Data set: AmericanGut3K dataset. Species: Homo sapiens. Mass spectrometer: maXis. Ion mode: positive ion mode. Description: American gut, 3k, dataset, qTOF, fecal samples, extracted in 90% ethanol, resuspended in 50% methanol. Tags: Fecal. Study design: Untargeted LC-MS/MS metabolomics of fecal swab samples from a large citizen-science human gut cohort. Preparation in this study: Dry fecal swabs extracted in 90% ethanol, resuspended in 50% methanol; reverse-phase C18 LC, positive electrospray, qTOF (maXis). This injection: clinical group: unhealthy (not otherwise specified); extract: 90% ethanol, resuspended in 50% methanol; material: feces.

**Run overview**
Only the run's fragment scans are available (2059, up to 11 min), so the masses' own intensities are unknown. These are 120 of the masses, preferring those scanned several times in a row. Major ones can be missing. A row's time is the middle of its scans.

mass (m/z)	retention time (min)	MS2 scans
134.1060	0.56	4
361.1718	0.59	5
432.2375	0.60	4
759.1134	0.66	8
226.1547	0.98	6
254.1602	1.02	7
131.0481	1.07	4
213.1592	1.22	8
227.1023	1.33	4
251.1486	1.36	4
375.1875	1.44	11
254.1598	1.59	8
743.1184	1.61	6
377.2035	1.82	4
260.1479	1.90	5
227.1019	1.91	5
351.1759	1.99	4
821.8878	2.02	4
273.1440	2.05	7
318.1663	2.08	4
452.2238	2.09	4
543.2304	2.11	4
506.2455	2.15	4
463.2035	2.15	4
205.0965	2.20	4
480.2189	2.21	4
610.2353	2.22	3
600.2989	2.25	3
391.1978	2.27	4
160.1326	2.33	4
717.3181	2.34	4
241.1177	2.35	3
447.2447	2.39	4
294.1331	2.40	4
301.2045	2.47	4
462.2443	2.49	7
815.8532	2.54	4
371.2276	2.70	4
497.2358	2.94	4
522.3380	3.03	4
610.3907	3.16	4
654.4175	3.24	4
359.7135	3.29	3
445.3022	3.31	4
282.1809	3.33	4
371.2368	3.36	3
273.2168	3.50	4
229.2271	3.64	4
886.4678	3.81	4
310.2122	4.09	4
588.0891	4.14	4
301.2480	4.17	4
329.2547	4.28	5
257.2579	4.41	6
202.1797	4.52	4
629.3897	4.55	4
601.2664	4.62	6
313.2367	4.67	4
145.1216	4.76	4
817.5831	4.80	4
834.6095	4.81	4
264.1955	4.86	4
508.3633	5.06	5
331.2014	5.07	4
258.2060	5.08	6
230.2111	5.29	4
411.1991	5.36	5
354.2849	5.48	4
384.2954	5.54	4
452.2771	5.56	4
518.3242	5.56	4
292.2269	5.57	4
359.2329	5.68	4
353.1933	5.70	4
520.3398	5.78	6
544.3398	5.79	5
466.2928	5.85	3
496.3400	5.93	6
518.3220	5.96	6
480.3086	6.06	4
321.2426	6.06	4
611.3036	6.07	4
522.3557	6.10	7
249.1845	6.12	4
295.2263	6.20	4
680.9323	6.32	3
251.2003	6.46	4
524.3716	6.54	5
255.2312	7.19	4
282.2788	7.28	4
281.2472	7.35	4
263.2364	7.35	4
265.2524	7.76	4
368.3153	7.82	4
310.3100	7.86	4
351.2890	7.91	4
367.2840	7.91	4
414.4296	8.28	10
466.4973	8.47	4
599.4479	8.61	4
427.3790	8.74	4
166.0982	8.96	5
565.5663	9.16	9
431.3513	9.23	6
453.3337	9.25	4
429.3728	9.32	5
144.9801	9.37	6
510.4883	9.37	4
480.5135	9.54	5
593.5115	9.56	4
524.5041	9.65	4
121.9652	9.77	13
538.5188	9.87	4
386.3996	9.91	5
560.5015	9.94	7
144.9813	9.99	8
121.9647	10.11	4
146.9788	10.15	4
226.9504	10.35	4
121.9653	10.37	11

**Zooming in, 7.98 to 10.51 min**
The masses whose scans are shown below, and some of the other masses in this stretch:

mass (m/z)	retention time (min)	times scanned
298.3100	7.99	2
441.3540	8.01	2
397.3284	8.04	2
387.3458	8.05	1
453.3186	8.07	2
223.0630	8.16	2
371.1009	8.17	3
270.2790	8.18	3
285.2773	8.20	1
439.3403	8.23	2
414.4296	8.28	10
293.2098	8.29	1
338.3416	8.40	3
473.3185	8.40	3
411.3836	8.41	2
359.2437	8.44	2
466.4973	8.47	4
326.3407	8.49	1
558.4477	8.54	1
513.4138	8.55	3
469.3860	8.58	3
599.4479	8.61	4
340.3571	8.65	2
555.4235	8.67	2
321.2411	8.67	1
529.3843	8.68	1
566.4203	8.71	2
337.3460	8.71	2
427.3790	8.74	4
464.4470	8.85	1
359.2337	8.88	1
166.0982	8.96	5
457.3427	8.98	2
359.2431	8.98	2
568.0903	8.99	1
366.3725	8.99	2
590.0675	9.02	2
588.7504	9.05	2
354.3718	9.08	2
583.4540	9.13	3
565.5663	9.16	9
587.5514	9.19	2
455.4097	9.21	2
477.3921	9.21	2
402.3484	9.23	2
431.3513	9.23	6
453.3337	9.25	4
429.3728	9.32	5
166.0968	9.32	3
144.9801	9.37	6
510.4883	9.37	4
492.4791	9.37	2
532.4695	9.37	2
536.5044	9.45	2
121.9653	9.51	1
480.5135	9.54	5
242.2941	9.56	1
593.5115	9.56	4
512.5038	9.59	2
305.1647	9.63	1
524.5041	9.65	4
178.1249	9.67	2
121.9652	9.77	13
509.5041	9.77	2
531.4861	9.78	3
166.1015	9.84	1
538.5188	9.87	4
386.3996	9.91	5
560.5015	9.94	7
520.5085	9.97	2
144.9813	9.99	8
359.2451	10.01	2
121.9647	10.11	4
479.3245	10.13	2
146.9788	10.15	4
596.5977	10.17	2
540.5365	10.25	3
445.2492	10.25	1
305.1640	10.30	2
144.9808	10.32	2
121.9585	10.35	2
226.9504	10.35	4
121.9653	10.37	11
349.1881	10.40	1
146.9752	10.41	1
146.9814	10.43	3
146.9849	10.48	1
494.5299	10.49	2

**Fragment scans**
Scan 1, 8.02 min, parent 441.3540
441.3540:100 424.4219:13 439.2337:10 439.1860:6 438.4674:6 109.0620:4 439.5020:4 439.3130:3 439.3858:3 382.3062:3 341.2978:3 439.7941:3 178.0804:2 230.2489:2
Tentative composition C24H50NaO5+. This ion alone may not settle the call.

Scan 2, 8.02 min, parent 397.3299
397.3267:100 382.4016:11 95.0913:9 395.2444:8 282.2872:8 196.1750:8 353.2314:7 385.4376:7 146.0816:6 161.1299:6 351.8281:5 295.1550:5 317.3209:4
Tentative composition C22H46NaO4+. This ion alone may not settle the call.

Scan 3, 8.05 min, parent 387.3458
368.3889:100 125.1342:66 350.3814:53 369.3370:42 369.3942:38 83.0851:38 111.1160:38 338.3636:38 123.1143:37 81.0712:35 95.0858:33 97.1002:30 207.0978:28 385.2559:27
Tentative composition C23H47O4+.

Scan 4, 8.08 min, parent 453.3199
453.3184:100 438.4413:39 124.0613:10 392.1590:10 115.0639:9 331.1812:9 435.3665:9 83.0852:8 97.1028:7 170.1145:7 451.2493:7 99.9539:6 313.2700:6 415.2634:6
Tentative composition C24H46NaO6+. This scan alone may not settle the call.

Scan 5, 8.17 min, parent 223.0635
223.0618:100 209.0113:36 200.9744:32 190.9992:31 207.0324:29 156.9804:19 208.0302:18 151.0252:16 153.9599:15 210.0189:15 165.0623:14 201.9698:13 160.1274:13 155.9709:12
Tentative composition C9H19S3+. This scan alone may not settle the call. Much of the strong signal is not assigned to this ion.

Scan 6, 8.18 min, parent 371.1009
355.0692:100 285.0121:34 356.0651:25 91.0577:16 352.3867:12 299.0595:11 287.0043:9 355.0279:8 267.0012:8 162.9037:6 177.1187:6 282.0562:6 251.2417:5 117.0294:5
Reads as siloxane background ion.

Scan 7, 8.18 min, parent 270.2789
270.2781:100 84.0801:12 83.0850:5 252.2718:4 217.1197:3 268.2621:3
Likely formula C17H35NO ([M+H]+, ion C17H36NO+).
Peaks: 83.0850: C6H11+; 84.0801: C5H10N+; 270.2781: C17H36NO+ precursor

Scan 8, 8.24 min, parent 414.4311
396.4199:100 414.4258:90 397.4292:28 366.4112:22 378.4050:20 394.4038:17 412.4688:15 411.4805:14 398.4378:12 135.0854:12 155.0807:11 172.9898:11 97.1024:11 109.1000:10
Tentative composition C26H56NO2+. This scan alone may not settle the call.

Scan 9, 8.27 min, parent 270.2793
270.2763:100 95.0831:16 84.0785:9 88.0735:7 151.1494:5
Tentative composition C17H36NO+.

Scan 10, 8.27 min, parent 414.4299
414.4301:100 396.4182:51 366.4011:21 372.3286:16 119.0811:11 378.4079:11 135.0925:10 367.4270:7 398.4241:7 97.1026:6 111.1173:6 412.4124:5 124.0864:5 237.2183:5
Tentative composition C26H56NO2+.

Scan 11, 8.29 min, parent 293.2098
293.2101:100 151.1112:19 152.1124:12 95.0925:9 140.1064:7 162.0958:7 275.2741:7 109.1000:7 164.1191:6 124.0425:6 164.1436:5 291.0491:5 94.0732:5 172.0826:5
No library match. Formula: undetermined. By mass alone: 151.1112 C10H15O+, 109.1000 C8H13+.

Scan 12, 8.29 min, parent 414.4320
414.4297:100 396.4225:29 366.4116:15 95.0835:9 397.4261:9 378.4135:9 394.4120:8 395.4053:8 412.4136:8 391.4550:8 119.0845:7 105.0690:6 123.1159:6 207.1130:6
Tentative composition C26H56NO2+. This scan alone may not settle the call.

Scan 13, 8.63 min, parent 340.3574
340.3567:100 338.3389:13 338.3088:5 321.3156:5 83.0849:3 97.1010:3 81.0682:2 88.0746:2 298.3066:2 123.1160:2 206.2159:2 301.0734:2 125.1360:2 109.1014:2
Tentative composition C22H46NO+.

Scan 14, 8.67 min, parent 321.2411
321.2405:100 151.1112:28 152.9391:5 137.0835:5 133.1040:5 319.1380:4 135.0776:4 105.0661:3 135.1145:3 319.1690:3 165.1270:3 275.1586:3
Tentative composition C20H33O3+.

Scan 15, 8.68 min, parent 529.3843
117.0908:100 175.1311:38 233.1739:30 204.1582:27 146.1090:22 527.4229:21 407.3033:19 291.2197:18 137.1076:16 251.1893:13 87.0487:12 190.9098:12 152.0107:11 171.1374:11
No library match. Formula: undetermined. By mass alone: 171.1374 C10H19O2+, 117.0908 C6H13O2+.

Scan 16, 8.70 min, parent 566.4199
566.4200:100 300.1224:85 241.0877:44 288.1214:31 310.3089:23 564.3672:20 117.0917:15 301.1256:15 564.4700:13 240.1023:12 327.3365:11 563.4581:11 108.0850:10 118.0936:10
Tentative composition C36H56NO4+.
Peaks: 241.0877: C18H11N+•; 288.1214: C16H18NO4+; 300.1224: C17H18NO4+; 310.3089: C20H40NO+

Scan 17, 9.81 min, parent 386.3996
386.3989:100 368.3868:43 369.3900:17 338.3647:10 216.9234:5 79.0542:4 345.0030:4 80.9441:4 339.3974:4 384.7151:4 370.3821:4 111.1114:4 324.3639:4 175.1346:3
Tentative composition C24H52NO2+.
Peaks: 79.0542: C6H7+; 368.3868: C24H50NO+ (loss of H2O); 386.3989: C24H52NO2+ precursor

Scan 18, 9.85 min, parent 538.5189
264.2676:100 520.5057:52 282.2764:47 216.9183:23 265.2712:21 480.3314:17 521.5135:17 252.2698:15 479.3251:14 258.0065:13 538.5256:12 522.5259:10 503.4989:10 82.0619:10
Cer 18:1;O2/16:0, C34H67NO3, [M+H]+; ceramide by its class-specific fragments.
Peaks: 264.2676: C18H34N+; 282.2764: C18H36NO+; 520.5057: C34H66NO2+ (loss of H2O)

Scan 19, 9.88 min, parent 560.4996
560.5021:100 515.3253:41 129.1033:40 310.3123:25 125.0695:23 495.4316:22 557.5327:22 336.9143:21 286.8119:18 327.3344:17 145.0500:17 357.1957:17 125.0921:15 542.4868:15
Elutes with scan 18, and together they fit one molecule, C34H67NO3, as [M+H]+ there and [M+Na]+ here. Without that clue: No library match. Formula: undetermined. Precursor loses H2O to 542.4868. By mass alone: 145.0500 C7H5N4+.

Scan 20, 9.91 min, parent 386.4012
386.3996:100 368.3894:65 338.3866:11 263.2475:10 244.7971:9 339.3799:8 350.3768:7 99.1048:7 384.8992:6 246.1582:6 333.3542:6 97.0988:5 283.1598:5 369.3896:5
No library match. Formula: undetermined. Precursor loses H2O to 368.3894.

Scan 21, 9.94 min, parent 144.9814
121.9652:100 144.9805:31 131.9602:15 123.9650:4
Reads as inorganic or metal-containing ion.

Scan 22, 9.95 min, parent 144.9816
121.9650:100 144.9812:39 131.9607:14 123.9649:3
Reads as inorganic or metal-containing ion.

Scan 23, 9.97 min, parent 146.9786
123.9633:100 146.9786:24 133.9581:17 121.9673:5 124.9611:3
Reads as inorganic or metal-containing ion.

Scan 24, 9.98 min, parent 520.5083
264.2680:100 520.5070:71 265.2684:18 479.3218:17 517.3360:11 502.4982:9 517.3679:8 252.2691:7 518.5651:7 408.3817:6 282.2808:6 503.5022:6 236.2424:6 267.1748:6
The fragments point to ceramide: Cer 18:1;O2/16:0, C34H67NO3, [M+H-H2O]+.
Peaks: 264.2680: C18H34N+; 408.3817: C26H50NO2+; 520.5070: C34H66NO2+ precursor

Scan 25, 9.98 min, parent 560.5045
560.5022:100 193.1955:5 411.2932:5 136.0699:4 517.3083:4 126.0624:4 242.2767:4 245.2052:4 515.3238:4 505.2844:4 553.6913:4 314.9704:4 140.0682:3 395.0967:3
Appears at about the same time as scan 18, and together they fit one molecule, C34H67NO3, as [M+H]+ there and [M+Na]+ here. From this scan alone: Tentative composition C36H66NO3+. This scan alone may not settle the call.

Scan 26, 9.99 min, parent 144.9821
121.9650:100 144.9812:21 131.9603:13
Reads as inorganic or metal-containing ion.

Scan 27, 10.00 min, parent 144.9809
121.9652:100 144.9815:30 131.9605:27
Reads as inorganic or metal-containing ion.

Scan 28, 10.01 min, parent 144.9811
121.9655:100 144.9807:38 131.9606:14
Reads as inorganic or metal-containing ion.

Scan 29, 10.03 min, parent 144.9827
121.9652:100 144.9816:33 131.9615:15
Reads as inorganic or metal-containing ion.

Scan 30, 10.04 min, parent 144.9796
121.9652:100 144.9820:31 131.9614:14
Reads as inorganic or metal-containing ion.

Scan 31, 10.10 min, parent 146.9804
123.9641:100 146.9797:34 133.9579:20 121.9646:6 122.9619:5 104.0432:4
Reads as inorganic or metal-containing ion.

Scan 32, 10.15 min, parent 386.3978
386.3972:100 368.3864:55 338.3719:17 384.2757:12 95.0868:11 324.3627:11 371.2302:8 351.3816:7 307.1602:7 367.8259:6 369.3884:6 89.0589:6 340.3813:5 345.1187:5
Tentative composition C24H52NO2+.

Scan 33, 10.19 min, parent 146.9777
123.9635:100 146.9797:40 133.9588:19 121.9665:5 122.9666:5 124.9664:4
Reads as inorganic or metal-containing ion.

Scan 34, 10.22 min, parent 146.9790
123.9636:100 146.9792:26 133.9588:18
Reads as inorganic or metal-containing ion.

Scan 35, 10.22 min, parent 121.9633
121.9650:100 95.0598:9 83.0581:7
Reads as inorganic or metal-containing ion. This scan alone may not settle the call.

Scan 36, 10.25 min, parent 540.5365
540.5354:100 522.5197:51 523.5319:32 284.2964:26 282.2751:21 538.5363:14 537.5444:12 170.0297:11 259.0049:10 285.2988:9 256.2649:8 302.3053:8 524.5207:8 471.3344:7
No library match. Formula: undetermined.

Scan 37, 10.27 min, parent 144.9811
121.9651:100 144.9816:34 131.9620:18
Reads as inorganic or metal-containing ion.

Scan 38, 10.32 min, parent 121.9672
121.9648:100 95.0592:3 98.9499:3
Reads as inorganic or metal-containing ion. This scan alone may not settle the call.

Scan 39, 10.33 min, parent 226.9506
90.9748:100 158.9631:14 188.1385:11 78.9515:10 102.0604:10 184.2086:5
Reads as salt cluster ion.

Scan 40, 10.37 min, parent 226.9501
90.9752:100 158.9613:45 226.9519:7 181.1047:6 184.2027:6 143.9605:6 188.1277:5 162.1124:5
Reads as salt cluster ion.

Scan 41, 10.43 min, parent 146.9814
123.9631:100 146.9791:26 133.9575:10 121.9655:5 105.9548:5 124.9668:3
Reads as inorganic or metal-containing ion.

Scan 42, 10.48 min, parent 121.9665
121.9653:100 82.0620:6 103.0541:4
Reads as inorganic or metal-containing ion. This scan alone may not settle the call.

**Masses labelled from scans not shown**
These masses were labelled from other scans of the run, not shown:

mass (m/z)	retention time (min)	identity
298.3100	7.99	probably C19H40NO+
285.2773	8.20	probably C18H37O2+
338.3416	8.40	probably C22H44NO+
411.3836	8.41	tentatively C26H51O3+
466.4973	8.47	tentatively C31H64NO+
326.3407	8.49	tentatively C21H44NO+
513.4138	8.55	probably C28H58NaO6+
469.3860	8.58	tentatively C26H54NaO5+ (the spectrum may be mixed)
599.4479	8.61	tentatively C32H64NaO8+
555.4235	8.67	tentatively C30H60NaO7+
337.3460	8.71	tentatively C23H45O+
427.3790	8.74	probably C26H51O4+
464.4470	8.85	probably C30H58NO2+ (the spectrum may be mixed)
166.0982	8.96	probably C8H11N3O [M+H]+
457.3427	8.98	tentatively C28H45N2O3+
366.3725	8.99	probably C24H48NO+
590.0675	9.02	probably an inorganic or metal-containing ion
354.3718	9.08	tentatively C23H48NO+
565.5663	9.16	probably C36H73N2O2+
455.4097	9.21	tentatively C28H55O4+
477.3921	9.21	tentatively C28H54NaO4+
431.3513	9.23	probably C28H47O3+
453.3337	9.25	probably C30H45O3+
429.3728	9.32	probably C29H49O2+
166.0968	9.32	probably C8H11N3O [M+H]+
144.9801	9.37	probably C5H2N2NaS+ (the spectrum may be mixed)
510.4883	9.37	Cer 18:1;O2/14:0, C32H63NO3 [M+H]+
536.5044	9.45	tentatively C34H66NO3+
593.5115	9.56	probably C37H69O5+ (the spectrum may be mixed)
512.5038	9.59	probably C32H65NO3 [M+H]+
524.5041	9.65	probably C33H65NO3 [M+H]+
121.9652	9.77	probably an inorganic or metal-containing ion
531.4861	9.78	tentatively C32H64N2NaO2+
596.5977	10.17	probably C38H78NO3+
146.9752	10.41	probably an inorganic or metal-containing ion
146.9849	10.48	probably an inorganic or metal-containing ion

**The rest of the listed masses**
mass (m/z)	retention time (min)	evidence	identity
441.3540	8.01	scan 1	tentatively C24H50NaO5+
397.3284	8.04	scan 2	tentatively C22H46NaO4+
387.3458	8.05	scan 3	tentatively C23H47O4+
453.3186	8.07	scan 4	tentatively C24H46NaO6+
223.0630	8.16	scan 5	tentatively C9H19S3+ (the spectrum may be mixed)
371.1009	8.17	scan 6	probably a siloxane background ion
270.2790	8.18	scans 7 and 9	probably C17H35NO [M+H]+
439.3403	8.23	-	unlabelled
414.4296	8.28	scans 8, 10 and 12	tentatively C26H56NO2+
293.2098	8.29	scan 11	unlabelled
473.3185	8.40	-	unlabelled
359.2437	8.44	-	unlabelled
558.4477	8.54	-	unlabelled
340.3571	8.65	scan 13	tentatively C22H46NO+
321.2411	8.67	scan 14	tentatively C20H33O3+
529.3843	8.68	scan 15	unlabelled
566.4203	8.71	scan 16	tentatively C36H56NO4+
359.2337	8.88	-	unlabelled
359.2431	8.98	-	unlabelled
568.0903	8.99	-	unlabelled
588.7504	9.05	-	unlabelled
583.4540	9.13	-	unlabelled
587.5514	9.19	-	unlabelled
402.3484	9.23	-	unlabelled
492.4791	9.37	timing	probably [M+H-H2O]+ of the molecule that gives 510.4883 (Cer 18:1;O2/14:0)
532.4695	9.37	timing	probably [M+Na]+ of the molecule that gives 510.4883 (Cer 18:1;O2/14:0)
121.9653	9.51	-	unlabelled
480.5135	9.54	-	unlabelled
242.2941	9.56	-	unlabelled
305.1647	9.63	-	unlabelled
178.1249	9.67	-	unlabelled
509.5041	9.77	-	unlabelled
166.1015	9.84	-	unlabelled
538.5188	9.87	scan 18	Cer 18:1;O2/16:0, C34H67NO3 [M+H]+
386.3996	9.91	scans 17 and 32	tentatively C24H52NO2+
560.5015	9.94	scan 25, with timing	tentatively C36H66NO3+, though it may just be [M+Na]+ of the molecule that gives 538.5188 (Cer 18:1;O2/16:0)
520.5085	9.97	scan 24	Cer 18:1;O2/16:0, C34H67NO3 [M+H-H2O]+
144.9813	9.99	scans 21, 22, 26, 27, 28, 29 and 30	probably an inorganic or metal-containing ion
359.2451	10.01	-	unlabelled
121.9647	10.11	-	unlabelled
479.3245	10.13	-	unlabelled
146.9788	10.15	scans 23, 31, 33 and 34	probably an inorganic or metal-containing ion
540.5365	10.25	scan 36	unlabelled
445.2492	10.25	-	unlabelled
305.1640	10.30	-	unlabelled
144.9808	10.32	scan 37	probably an inorganic or metal-containing ion
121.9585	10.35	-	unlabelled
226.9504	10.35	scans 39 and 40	probably a salt cluster ion
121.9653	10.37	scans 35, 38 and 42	probably an inorganic or metal-containing ion
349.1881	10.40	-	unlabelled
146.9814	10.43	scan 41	probably an inorganic or metal-containing ion
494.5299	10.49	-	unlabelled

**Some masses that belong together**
- At 9.37 min, 3 masses probably come from one molecule, Cer 18:1;O2/14:0 (C32H63NO3): 510.4883 [M+H]+, 532.4695 [M+Na]+ and 492.4791 [M+H-H2O]+.